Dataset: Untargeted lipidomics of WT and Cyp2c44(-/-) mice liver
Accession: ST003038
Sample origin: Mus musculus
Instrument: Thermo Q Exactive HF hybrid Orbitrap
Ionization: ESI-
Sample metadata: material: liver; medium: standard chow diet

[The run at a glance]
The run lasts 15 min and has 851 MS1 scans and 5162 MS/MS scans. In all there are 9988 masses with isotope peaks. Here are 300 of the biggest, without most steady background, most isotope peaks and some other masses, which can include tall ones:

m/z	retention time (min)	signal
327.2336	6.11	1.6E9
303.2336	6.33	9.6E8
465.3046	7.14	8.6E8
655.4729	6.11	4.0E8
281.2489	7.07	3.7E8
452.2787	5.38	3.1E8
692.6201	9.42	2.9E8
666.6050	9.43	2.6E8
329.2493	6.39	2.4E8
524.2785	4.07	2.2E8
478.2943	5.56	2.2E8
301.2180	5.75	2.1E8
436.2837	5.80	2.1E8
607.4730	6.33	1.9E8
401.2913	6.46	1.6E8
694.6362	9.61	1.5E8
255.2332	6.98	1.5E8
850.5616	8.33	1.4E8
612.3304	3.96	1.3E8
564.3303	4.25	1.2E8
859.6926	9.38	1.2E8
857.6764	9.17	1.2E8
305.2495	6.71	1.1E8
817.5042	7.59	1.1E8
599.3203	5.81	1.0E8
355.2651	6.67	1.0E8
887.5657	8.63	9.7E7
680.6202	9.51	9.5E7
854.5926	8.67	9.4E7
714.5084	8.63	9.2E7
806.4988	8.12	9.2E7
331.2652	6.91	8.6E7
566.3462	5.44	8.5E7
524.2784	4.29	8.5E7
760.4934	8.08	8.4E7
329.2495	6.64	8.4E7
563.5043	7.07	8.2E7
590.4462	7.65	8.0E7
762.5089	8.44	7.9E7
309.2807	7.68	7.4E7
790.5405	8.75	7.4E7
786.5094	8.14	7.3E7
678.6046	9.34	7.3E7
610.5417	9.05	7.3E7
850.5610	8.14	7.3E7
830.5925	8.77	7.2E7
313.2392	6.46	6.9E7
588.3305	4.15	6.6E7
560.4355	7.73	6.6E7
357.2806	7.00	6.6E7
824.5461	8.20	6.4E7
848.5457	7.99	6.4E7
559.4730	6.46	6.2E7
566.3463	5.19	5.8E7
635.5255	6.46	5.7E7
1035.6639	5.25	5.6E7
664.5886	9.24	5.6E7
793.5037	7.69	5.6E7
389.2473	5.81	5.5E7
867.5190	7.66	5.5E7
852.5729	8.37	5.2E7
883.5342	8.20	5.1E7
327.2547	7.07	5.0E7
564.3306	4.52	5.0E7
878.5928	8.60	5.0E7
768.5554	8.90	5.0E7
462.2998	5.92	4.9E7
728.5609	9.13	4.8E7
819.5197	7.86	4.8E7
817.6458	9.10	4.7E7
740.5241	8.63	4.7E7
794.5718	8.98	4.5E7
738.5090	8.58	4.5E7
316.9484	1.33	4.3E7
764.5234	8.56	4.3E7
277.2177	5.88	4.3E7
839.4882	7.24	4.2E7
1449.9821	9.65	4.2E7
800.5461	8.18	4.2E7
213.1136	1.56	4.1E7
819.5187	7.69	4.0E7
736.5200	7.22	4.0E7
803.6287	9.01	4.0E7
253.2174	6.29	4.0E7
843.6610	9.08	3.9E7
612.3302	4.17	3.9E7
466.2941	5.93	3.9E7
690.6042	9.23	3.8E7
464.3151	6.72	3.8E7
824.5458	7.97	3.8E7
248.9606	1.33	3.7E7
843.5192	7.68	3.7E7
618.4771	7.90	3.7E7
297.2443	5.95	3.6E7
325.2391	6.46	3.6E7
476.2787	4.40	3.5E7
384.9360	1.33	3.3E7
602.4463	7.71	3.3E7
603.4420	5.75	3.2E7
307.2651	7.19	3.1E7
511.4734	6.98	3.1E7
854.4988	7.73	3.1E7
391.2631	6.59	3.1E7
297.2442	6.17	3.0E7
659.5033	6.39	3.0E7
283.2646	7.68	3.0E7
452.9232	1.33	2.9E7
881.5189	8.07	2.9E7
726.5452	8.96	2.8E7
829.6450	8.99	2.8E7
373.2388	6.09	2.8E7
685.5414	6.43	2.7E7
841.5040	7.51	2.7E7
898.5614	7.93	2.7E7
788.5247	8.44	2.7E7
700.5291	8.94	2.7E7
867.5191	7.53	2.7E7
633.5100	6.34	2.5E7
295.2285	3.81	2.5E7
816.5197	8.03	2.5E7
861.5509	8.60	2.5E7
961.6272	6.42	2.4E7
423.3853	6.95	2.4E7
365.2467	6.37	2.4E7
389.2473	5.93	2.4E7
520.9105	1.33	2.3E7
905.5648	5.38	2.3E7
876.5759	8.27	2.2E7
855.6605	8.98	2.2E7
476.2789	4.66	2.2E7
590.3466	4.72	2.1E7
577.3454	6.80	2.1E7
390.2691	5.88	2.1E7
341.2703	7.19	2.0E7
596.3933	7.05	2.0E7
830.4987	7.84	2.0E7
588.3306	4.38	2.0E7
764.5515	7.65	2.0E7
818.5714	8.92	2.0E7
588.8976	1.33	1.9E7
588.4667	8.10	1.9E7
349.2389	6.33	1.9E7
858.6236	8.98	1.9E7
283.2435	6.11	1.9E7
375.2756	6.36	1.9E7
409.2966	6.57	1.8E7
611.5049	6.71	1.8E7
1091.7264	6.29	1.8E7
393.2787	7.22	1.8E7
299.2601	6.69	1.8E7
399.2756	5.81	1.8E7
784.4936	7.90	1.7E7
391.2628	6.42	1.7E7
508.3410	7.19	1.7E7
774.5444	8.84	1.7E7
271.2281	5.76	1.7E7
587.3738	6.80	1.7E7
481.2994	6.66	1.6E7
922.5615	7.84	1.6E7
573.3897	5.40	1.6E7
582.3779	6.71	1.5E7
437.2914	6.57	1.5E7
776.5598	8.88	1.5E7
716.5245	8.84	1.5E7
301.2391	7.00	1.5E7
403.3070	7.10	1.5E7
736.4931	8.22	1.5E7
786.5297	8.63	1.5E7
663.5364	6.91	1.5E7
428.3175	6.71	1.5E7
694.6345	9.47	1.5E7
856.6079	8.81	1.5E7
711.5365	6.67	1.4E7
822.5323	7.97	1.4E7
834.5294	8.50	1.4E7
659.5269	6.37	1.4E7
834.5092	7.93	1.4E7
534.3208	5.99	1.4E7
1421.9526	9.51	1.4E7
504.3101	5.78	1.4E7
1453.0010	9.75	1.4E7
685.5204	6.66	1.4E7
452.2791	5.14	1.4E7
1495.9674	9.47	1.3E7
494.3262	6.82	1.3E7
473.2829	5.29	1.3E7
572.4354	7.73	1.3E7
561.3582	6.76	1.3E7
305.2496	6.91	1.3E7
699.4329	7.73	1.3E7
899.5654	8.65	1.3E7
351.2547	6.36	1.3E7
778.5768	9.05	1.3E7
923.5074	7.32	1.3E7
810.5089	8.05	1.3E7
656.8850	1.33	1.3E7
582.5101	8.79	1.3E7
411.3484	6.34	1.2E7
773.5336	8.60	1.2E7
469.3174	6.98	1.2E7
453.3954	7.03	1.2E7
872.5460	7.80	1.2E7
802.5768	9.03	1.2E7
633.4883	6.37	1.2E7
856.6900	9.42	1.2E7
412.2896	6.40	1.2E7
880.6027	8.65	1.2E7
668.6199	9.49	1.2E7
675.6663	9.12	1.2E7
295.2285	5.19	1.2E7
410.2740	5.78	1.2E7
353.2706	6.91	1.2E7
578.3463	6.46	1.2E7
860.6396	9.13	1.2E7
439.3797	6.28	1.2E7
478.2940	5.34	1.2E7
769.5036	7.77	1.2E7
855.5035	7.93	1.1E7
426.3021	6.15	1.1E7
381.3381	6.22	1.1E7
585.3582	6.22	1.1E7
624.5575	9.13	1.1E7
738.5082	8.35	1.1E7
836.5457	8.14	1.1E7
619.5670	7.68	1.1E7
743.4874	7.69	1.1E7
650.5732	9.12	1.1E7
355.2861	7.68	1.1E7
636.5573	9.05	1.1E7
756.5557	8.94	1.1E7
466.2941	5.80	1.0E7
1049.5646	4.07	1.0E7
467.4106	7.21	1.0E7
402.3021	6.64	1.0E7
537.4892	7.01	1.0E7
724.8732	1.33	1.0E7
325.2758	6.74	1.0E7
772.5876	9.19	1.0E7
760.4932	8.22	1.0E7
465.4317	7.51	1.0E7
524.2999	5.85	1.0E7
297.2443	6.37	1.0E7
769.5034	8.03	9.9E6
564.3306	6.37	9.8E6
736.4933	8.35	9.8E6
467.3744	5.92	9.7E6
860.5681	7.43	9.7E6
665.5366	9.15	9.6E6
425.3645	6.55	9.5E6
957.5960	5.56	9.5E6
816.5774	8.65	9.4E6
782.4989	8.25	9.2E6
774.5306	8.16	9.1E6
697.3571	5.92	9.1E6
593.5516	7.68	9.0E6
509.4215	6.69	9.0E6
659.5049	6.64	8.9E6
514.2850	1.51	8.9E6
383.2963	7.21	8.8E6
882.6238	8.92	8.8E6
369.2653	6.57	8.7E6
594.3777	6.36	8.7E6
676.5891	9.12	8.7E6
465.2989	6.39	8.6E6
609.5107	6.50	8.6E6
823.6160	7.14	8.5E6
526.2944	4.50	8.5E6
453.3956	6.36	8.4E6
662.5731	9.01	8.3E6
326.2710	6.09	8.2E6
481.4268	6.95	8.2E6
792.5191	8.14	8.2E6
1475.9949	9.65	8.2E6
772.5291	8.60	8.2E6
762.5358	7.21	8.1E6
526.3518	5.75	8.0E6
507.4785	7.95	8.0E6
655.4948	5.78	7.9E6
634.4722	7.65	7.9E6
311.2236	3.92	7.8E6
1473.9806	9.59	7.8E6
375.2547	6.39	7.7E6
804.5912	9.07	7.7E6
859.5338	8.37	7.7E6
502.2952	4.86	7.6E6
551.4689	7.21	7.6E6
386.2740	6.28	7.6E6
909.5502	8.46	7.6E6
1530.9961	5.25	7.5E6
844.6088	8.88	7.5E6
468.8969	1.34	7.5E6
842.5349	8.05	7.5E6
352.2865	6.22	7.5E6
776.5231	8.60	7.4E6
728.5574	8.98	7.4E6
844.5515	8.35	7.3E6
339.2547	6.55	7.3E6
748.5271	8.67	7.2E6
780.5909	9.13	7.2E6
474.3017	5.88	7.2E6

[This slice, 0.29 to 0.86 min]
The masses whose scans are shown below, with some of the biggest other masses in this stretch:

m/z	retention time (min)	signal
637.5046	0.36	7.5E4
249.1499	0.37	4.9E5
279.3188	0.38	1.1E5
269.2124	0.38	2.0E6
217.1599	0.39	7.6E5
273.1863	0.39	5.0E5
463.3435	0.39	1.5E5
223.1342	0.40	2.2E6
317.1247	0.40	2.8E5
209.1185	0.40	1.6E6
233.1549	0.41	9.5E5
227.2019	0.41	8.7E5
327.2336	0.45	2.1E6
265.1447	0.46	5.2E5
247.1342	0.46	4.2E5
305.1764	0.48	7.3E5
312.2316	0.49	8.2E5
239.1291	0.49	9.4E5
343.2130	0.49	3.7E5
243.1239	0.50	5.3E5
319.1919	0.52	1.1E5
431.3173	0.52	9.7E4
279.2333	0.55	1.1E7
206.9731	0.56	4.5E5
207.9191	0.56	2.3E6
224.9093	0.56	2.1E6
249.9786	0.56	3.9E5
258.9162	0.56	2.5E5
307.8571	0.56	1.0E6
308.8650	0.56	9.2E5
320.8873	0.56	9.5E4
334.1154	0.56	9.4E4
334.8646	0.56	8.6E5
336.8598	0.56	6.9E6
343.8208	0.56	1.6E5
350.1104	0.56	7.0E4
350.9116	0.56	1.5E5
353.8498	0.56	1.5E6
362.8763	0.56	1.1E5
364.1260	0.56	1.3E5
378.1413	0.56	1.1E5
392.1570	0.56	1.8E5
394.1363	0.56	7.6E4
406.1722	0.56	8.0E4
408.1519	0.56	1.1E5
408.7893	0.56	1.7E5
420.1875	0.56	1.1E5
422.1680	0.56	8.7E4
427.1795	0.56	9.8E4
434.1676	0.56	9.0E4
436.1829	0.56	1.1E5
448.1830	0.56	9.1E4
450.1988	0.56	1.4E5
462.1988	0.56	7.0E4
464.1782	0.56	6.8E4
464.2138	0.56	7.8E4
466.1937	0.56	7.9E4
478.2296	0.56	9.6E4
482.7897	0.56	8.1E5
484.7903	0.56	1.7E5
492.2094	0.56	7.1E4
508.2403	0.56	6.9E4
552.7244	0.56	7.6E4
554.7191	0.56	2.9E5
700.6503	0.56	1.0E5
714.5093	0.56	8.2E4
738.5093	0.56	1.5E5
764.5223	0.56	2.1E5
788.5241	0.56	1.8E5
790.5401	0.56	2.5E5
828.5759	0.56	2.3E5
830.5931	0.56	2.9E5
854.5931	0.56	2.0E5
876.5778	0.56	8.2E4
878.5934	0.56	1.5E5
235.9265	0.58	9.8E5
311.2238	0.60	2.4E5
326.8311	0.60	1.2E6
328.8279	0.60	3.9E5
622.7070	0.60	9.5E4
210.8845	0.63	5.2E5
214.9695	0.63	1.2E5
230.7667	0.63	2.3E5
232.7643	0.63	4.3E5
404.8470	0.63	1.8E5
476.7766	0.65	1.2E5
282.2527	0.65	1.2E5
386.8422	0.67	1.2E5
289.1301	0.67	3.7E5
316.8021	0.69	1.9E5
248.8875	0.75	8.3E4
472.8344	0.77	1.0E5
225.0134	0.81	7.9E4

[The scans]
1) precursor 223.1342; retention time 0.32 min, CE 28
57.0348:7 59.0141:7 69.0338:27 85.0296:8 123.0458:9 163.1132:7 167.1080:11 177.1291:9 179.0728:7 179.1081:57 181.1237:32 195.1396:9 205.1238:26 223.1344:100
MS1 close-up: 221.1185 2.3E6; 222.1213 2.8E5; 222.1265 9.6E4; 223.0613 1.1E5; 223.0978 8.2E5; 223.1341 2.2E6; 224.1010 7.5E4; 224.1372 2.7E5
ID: Ion formula C13H19O3-; adduct and structure open.
Peaks:
  223.1344 C13H19O3- precursor
  205.1238 C13H17O2- loss of H2O
  195.1396 C12H19O2- loss of CO
  181.1237 C11H17O2- loss of C2H2O
  179.1081 C11H15O2- loss of C2H4O
  177.1291 C12H17O- loss of CH2O2
  167.1080 C10H15O2- loss of C3H4O
  163.1132 C11H15O- loss of C2H4O2
  123.0458 C7H7O2- loss of C6H12O
  85.0296 C4H5O2- loss of C9H14O
  69.0338 C4H5O- loss of C9H14O2
  59.0141 C2H3O2- loss of C11H16O
  57.0348 C3H5O- loss of C10H14O2

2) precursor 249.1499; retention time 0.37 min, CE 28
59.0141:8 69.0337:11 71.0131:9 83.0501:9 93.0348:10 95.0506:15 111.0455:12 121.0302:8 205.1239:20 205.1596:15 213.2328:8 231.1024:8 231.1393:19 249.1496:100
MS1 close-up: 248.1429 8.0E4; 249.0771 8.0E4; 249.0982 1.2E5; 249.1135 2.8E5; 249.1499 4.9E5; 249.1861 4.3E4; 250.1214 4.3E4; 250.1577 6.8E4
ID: Ion formula C15H21O3-; adduct and structure open.
Peaks:
  249.1496 C15H21O3- precursor
  231.1393 C15H19O2- loss of H2O
  205.1596 C14H21O- loss of CO2
  205.1239 C13H17O2- loss of C2H4O
  121.0302 C7H5O2- loss of C8H16O
  111.0455 C6H7O2- loss of C9H14O
  95.0506 C6H7O- loss of C9H14O2
  93.0348 C6H5O- loss of C9H16O2
  83.0501 C5H7O- loss of C10H14O2
  71.0131 C3H3O2- loss of C12H18O
  69.0337 C4H5O- loss of C11H16O2
  59.0141 C2H3O2- loss of C13H18O

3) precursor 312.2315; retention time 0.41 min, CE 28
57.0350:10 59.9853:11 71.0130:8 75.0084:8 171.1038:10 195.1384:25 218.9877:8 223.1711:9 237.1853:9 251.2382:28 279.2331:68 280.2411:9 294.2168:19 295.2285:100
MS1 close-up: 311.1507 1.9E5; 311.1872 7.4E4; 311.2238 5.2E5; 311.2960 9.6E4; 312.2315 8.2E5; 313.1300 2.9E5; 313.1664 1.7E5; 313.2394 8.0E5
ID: Small ions: 75.0084 C2H3O3-, 57.0350 C3H5O-. No confident formula. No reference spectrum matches.

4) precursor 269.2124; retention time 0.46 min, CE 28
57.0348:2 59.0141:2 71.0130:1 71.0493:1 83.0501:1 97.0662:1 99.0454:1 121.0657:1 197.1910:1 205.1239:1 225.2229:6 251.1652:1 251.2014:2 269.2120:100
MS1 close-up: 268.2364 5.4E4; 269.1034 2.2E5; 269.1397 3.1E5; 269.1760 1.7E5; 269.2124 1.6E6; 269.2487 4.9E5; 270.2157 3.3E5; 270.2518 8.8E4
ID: Ion formula C16H29O3-; adduct and structure open. May be an in-source fragment.
Peaks:
  269.2120 C16H29O3- precursor
  251.2014 C16H27O2- loss of H2O
  225.2229 C15H29O- loss of CO2
  197.1910 C13H25O- loss of C3H4O2
  121.0657 C8H9O-
  99.0454 C5H7O2- loss of C11H22O
  97.0662 C6H9O- loss of C10H20O2
  83.0501 C5H7O- loss of C11H22O2
  71.0130 C3H3O2- loss of C13H26O
  59.0141 C2H3O2-
  57.0348 C3H5O-

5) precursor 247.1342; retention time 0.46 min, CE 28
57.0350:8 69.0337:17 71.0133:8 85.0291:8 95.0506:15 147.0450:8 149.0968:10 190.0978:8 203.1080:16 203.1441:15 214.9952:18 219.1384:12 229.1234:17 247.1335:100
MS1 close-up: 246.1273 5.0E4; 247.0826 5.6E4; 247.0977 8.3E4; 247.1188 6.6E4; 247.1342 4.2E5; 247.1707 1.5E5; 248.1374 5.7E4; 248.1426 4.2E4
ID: Ion formula C15H19O3-; adduct and structure open.
Peaks:
  247.1335 C15H19O3- precursor
  229.1234 C15H17O2- loss of H2O
  219.1384 C14H19O2- loss of CO
  203.1441 C14H19O- loss of CO2
  203.1080 C13H15O2- loss of C2H4O
  149.0968 C10H13O- loss of C5H6O2
  147.0450 C9H7O2- loss of C6H12O
  95.0506 C6H7O- loss of C9H12O2
  85.0291 C4H5O2- loss of C11H14O
  71.0133 C3H3O2- loss of C12H16O
  69.0337 C4H5O- loss of C11H14O2
  57.0350 C3H5O- loss of C12H14O2

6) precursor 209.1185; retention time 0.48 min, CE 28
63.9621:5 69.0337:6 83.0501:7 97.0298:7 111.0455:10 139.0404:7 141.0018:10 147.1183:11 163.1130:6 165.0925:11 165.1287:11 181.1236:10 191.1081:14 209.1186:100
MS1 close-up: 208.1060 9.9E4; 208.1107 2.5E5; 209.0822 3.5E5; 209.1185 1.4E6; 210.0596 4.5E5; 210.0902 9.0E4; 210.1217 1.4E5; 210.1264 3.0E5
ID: Ion formula C12H17O3-; adduct and structure open.
Peaks:
  209.1186 C12H17O3- precursor
  191.1081 C12H15O2- loss of H2O
  181.1236 C11H17O2- loss of CO
  165.1287 C11H17O- loss of CO2
  165.0925 C10H13O2- loss of C2H4O
  163.1130 C11H15O- loss of CH2O2
  147.1183 C11H15- loss of CH2O3
  139.0404 C7H7O3- loss of C5H10
  111.0455 C6H7O2- loss of C6H10O
  97.0298 C5H5O2- loss of C7H12O
  83.0501 C5H7O- loss of C7H10O2

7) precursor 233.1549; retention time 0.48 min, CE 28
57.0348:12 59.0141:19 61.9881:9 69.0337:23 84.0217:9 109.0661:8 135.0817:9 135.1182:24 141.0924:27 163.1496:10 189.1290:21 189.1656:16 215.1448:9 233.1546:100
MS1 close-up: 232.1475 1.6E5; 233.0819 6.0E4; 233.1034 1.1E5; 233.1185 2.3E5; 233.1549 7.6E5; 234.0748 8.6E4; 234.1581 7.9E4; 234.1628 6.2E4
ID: Ion formula C15H21O2-; adduct and structure open.
Peaks:
  233.1546 C15H21O2- precursor
  215.1448 C15H19O- loss of H2O
  189.1656 C14H21- loss of CO2
  189.1290 C13H17O- loss of C2H4O
  163.1496 C12H19- loss of C3H2O2
  141.0924 C8H13O2- loss of C7H8
  135.1182 C10H15- loss of C5H6O2
  135.0817 C9H11O- loss of C6H10O
  109.0661 C7H9O- loss of C8H12O
  69.0337 C4H5O- loss of C11H16O
  59.0141 C2H3O2- loss of C13H18
  57.0348 C3H5O- loss of C12H16O

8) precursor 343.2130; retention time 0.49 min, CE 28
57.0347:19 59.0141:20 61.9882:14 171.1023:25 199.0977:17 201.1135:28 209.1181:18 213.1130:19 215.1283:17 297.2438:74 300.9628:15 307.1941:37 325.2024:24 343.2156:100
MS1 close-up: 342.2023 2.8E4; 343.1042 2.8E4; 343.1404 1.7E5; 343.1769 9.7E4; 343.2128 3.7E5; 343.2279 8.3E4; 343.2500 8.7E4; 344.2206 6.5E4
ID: Mass differences fit H2O to 325.2024. Small ions: 59.0141 C2H3O2-, 57.0347 C3H5O-. No confident formula. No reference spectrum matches. The spectrum may be mixed.

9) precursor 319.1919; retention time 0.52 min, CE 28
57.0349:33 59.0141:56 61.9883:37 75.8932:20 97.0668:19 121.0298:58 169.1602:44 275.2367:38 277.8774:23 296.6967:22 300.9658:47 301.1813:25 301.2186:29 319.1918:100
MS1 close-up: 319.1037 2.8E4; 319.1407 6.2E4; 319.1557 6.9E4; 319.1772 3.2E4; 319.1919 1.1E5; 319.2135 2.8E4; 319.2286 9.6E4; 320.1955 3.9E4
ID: Ion formula C19H27O4-; adduct and structure open.
Peaks:
  319.1918 C19H27O4- precursor
  301.1813 C19H25O3- loss of H2O
  169.1602 C11H21O- loss of C8H6O3
  121.0298 C7H5O2- loss of C12H22O2
  97.0668 C6H9O-
  59.0141 C2H3O2-
  57.0349 C3H5O-

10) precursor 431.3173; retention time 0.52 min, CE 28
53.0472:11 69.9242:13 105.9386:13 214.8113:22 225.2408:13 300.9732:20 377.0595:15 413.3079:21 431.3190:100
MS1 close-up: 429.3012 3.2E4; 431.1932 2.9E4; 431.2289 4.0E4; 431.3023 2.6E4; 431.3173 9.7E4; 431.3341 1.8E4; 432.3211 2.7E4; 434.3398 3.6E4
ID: Ion C27H43O4-, likely [M-H]- of C27H44O4; structure open. The spectrum may be mixed.

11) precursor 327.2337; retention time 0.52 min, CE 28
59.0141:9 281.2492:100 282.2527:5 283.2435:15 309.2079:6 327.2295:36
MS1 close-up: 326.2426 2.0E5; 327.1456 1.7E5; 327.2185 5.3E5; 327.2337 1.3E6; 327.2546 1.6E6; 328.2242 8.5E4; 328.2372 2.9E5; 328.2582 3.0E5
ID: Ion formula C22H31O2-; adduct and structure open. May be an in-source fragment. Some main peaks are unassigned, so the spectrum may be mixed. The spectrum may be mixed.

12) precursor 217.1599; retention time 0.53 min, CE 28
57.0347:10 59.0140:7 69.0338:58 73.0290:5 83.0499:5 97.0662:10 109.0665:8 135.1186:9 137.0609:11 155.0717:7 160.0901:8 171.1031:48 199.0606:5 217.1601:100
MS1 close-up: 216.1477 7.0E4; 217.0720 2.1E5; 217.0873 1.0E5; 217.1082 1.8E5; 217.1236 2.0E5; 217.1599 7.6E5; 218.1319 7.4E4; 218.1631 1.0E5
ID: Tentative composition C15H21O-.
Peaks:
  217.1601 C15H21O- precursor
  160.0901 C11H12O-•
  135.1186 C10H15- loss of C5H6O
  109.0665 C7H9O- loss of C8H12
  97.0662 C6H9O- loss of C9H12
  83.0499 C5H7O- loss of C10H14
  69.0338 C4H5O- loss of C11H16
  57.0347 C3H5O- loss of C12H16

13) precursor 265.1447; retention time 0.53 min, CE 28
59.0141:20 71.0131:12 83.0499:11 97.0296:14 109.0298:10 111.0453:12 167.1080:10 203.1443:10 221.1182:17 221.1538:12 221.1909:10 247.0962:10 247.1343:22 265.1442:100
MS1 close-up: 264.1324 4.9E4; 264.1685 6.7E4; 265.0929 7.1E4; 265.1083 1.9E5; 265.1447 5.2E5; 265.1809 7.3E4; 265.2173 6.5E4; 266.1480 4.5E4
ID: Ion formula C15H21O4-; adduct and structure open.
Peaks:
  265.1442 C15H21O4- precursor
  247.1343 C15H19O3- loss of H2O
  221.1182 C13H17O3- loss of C2H4O
  203.1443 C14H19O- loss of CH2O3
  167.1080 C10H15O2- loss of C5H6O2
  111.0453 C6H7O2- loss of C9H14O2
  109.0298 C6H5O2- loss of C9H16O2
  97.0296 C5H5O2- loss of C10H16O2
  83.0499 C5H7O- loss of C10H14O3
  71.0131 C3H3O2- loss of C12H18O2
  59.0141 C2H3O2-

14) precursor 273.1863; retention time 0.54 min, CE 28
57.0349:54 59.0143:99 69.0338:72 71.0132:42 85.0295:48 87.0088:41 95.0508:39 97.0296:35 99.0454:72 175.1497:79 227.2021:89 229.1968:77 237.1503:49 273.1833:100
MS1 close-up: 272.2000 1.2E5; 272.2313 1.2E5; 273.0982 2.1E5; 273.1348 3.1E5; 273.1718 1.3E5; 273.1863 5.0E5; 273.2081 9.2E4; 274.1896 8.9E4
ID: Mass differences fit CO2 to 229.1968. Small ions: 99.0454 C5H7O2-, 97.0296 C5H5O2-, 95.0508 C6H7O-, 85.0295 C4H5O2-, 59.0143 C2H3O2-, 57.0349 C3H5O-. No confident formula. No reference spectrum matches. The spectrum may be mixed.

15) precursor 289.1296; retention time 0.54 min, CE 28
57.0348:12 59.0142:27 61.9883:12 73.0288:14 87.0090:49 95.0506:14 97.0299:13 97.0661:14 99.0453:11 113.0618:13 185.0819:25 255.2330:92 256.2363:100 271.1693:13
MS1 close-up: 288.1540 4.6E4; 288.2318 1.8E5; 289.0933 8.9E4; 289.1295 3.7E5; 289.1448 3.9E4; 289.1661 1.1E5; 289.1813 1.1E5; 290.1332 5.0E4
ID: Tentative composition C13H21O7-. The spectrum may be mixed.

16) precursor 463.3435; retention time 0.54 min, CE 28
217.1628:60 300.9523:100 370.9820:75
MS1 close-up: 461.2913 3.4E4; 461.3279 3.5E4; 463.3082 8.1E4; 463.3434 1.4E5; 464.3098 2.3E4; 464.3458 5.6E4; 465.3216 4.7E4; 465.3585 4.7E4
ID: Tentative composition C28H47O5-. Some main peaks are unassigned, so the spectrum may be mixed.

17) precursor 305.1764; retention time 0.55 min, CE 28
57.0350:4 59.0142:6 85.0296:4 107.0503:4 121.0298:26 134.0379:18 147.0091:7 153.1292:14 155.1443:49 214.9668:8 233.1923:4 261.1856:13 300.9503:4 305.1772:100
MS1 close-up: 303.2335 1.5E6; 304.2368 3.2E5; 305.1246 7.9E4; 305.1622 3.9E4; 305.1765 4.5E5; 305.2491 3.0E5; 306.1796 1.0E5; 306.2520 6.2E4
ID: [M-H]- of C18H26O4; probably Decyl hydrogen phthalate, CCCCCCCCCCOC(=O)c1ccccc1C(=O)O or a near isomer. Likely class: Benzene and substituted derivatives. The spectrum may be mixed.
Peaks:
  305.1772 C18H25O4- precursor
  261.1856 C17H25O2- loss of CO2
  233.1923 C16H25O- loss of C2O3
  155.1443 C10H19O- loss of C8H6O3
  153.1292 C10H17O- loss of C8H8O3
  134.0379 C8H6O2-•
  121.0298 C7H5O2- loss of C11H20O2
  107.0503 C7H7O- loss of C11H18O3
  85.0296 C4H5O2-
  59.0142 C2H3O2-
  57.0350 C3H5O-
Chance of each structure for C18H26O4 [M-H]-:
  Monoisodecyl phthalate, CC(C)CCCCCCCOC(=O)c1ccccc1C(=O)O 0.07
  Decyl hydrogen phthalate, CCCCCCCCCCOC(=O)c1ccccc1C(=O)O 0.07
  none of these 0.86

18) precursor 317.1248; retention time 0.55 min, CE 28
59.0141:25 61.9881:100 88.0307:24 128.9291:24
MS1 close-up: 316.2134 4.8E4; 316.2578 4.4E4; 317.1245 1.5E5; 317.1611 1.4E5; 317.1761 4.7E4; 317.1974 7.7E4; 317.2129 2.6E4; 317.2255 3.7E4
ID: Tentative composition C14H21O8-. This scan alone may not settle the call. The spectrum may be mixed.

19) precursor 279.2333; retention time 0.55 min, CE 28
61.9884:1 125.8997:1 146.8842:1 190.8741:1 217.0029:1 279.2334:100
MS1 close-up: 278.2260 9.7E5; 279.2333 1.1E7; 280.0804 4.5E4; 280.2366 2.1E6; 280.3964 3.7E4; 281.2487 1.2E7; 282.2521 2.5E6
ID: Tentative composition C18H31O2-. May be an in-source fragment.

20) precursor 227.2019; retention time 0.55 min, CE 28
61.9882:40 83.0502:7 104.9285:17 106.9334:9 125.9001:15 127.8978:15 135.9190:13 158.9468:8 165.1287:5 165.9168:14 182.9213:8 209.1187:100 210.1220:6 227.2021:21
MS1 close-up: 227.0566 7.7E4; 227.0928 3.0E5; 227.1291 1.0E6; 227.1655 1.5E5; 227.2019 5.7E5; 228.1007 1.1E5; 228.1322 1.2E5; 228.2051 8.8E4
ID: Tentative composition C14H27O2-. Some main peaks are unassigned, so the spectrum may be mixed. The spectrum may be mixed.

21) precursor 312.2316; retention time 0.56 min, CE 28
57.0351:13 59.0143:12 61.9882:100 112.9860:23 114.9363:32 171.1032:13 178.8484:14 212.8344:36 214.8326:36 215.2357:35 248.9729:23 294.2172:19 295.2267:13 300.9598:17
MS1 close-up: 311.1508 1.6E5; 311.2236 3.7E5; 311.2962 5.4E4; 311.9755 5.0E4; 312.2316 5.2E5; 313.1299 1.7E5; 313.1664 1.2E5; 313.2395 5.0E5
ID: Small ions: 171.1032 C9H15O3-, 59.0143 C2H3O2-, 57.0351 C3H5O-. No confident formula. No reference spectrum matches.

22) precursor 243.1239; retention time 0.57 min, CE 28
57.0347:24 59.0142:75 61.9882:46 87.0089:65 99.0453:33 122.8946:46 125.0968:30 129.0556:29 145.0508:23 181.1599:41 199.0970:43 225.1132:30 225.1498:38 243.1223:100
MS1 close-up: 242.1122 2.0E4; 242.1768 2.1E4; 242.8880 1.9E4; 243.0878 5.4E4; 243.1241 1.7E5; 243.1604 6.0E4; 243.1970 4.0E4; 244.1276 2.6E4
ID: Mass differences fit H2O to 225.1132. Small ions: 99.0453 C5H7O2-, 87.0089 C3H3O3-, 59.0142 C2H3O2-, 57.0347 C3H5O-. No confident formula. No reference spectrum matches. The spectrum may be mixed.

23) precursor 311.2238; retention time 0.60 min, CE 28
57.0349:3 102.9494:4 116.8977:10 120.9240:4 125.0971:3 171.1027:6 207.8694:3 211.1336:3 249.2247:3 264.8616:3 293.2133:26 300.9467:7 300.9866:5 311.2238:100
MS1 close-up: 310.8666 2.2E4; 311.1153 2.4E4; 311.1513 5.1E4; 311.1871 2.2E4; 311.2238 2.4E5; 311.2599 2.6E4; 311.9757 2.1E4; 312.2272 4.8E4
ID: Ion C18H31O4-, likely [M-H]- of C18H32O4; structure open.
Peaks:
  311.2238 C18H31O4- precursor
  293.2133 C18H29O3- loss of H2O
  211.1336 C12H19O3- loss of C6H12O
  171.1027 C9H15O3- loss of C9H16O
  125.0971 C8H13O- loss of C10H18O3
  57.0349 C3H5O-

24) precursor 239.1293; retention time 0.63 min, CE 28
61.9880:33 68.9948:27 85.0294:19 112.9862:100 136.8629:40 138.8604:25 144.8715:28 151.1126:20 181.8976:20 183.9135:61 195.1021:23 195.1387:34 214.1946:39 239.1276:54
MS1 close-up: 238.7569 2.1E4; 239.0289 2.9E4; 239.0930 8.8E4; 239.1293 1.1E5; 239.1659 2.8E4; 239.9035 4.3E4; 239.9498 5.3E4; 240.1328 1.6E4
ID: Mass differences fit CO2 to 195.1387. Small ions: 85.0294 C4H5O2-. No confident formula. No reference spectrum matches. The spectrum may be mixed.

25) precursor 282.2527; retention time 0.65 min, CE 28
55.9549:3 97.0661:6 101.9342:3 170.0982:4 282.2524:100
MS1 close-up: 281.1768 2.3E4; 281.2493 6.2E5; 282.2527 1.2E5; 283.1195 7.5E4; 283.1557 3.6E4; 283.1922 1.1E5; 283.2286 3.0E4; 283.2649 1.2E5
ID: Tentative composition C18H33O2-. What was isolated is the M+1 isotope of that ion.

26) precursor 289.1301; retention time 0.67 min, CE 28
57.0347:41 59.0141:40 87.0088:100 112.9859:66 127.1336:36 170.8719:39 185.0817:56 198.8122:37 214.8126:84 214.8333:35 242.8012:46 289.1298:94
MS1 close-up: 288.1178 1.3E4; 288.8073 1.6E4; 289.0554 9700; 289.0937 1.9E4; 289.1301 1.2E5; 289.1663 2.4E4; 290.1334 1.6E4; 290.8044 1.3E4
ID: Tentative composition C13H21O7-. This scan alone may not settle the call. Some main peaks are unassigned, so the spectrum may be mixed. The spectrum may be mixed.

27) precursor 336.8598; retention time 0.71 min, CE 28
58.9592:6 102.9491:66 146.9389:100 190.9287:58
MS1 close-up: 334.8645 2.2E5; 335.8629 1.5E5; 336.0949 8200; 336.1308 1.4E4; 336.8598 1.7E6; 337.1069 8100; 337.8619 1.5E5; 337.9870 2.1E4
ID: Reads as inorganic or metal-containing ion.

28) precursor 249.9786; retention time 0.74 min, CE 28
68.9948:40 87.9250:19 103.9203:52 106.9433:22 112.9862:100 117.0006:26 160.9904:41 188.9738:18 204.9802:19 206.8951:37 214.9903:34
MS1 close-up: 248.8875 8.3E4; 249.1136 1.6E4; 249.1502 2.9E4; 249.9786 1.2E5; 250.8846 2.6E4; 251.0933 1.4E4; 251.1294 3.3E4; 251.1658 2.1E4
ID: Reads as inorganic or metal-containing ion.

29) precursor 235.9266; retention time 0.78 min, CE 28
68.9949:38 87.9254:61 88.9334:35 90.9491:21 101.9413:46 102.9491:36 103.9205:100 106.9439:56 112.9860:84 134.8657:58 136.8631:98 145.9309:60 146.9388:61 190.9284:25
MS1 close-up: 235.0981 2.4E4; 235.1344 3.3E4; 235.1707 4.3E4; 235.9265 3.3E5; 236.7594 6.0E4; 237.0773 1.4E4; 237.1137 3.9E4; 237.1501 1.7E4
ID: Reads as inorganic or metal-containing ion.

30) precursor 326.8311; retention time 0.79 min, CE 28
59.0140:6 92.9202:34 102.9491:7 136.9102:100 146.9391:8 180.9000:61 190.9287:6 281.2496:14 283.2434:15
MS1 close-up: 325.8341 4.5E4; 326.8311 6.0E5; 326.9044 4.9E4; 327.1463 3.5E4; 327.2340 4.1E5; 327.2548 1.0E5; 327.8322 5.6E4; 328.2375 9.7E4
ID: Reads as inorganic or metal-containing ion. The spectrum may be mixed.

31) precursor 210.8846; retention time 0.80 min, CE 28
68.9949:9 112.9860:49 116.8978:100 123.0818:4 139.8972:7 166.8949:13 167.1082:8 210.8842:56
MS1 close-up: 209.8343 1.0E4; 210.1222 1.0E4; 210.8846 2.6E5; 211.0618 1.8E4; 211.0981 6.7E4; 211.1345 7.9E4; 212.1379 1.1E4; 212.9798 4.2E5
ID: Reads as inorganic or metal-containing ion.

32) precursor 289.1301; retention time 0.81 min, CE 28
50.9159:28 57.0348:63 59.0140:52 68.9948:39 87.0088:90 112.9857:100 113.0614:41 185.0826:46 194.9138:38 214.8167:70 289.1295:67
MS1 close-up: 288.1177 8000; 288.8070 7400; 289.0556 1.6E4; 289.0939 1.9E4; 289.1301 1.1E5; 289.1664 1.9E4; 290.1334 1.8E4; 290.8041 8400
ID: Tentative composition C13H21O7-. This scan alone may not settle the call.
Peaks:
  289.1295 C13H21O7- precursor
  185.0826 C9H13O4- loss of C4H8O3
  113.0614 C6H9O2- loss of C7H12O5
  87.0088 C3H3O3-
  59.0140 C2H3O2-
  57.0348 C3H5O-

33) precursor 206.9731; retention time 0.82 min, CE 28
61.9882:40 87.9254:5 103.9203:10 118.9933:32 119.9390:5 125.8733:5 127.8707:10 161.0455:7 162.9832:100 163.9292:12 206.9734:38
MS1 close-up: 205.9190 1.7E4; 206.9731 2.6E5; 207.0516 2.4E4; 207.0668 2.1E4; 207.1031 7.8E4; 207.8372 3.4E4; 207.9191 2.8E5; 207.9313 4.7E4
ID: Reads as inorganic or metal-containing ion.

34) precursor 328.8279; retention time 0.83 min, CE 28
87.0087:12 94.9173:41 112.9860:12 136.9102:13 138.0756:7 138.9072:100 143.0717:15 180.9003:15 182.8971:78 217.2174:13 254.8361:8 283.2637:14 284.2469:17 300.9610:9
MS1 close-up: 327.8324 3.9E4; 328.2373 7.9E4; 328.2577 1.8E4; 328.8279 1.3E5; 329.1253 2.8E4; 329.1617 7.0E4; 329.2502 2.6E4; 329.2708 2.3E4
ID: Reads as inorganic or metal-containing ion. The spectrum may be mixed.

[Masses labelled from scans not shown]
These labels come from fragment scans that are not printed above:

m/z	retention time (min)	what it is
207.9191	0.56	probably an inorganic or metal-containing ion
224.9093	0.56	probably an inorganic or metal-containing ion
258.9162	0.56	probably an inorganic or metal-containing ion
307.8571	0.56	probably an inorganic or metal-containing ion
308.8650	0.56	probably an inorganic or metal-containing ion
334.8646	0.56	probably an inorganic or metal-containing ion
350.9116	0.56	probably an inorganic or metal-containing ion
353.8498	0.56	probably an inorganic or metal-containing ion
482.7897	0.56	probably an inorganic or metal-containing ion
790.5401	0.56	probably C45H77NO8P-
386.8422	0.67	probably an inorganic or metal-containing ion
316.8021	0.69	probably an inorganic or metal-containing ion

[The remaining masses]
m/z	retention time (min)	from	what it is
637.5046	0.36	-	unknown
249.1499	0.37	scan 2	C15H21O3-
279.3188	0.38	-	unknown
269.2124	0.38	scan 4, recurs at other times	C16H29O3- (perhaps background, or a peak's tail)
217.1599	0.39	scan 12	tentatively C15H21O-
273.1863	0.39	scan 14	unknown
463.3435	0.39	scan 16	tentatively C28H47O5- (the spectrum may be mixed)
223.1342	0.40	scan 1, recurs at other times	C13H19O3- (perhaps background, or a peak's tail)
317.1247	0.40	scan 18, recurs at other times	tentatively C14H21O8- (the spectrum may be mixed) (perhaps background, or a peak's tail)
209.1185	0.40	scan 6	C12H17O3-
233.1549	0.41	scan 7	C15H21O2-
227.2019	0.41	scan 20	tentatively C14H27O2- (the spectrum may be mixed)
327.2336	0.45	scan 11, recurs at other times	probably C22H31O2- (the spectrum may be mixed) (perhaps background, or a peak's tail)
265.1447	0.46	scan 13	C15H21O4-
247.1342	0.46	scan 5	C15H19O3-
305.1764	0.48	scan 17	likely Decyl hydrogen phthalate or an isomer, C18H26O4 [M-H]- (the spectrum may be mixed), usually a lab contaminant
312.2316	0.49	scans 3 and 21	unknown
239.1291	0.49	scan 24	unknown
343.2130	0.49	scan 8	unknown
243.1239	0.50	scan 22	unknown
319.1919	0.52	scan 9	C19H27O4-
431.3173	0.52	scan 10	probably C27H44O4 [M-H]- (the spectrum may be mixed)
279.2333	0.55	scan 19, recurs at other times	tentatively C18H31O2- (perhaps background, or a peak's tail)
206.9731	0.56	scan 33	probably an inorganic or metal-containing ion
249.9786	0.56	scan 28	probably an inorganic or metal-containing ion
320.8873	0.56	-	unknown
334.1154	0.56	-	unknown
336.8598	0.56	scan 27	probably an inorganic or metal-containing ion
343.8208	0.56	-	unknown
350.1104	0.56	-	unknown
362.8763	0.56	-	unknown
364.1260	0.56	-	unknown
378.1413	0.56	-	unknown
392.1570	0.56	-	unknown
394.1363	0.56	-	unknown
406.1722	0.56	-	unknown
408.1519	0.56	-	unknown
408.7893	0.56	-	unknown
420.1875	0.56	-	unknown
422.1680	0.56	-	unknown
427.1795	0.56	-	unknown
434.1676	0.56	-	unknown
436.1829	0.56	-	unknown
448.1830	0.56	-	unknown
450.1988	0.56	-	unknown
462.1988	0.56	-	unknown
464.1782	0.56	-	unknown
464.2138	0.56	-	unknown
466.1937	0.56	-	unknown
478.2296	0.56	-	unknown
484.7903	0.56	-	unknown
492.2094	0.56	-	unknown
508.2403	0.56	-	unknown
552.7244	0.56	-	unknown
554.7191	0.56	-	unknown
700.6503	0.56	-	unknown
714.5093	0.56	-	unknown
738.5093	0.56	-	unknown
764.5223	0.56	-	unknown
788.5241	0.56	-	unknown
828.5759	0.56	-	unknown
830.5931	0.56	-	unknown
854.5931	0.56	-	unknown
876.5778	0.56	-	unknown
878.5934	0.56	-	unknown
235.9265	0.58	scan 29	probably an inorganic or metal-containing ion
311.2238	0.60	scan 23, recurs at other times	probably C18H32O4 [M-H]- (perhaps background, or a peak's tail)
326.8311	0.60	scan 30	probably an inorganic or metal-containing ion
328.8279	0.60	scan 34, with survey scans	probably an isotope peak of 326.8311
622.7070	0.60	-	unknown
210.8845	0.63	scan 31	probably an inorganic or metal-containing ion
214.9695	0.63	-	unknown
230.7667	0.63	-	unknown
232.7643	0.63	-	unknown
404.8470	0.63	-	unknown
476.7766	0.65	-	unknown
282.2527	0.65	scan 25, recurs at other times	perhaps an isotope peak of C18H33O2- (perhaps background, or a peak's tail)
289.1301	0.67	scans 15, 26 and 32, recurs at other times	tentatively C13H21O7- (the spectrum may be mixed) (perhaps background, or a peak's tail)
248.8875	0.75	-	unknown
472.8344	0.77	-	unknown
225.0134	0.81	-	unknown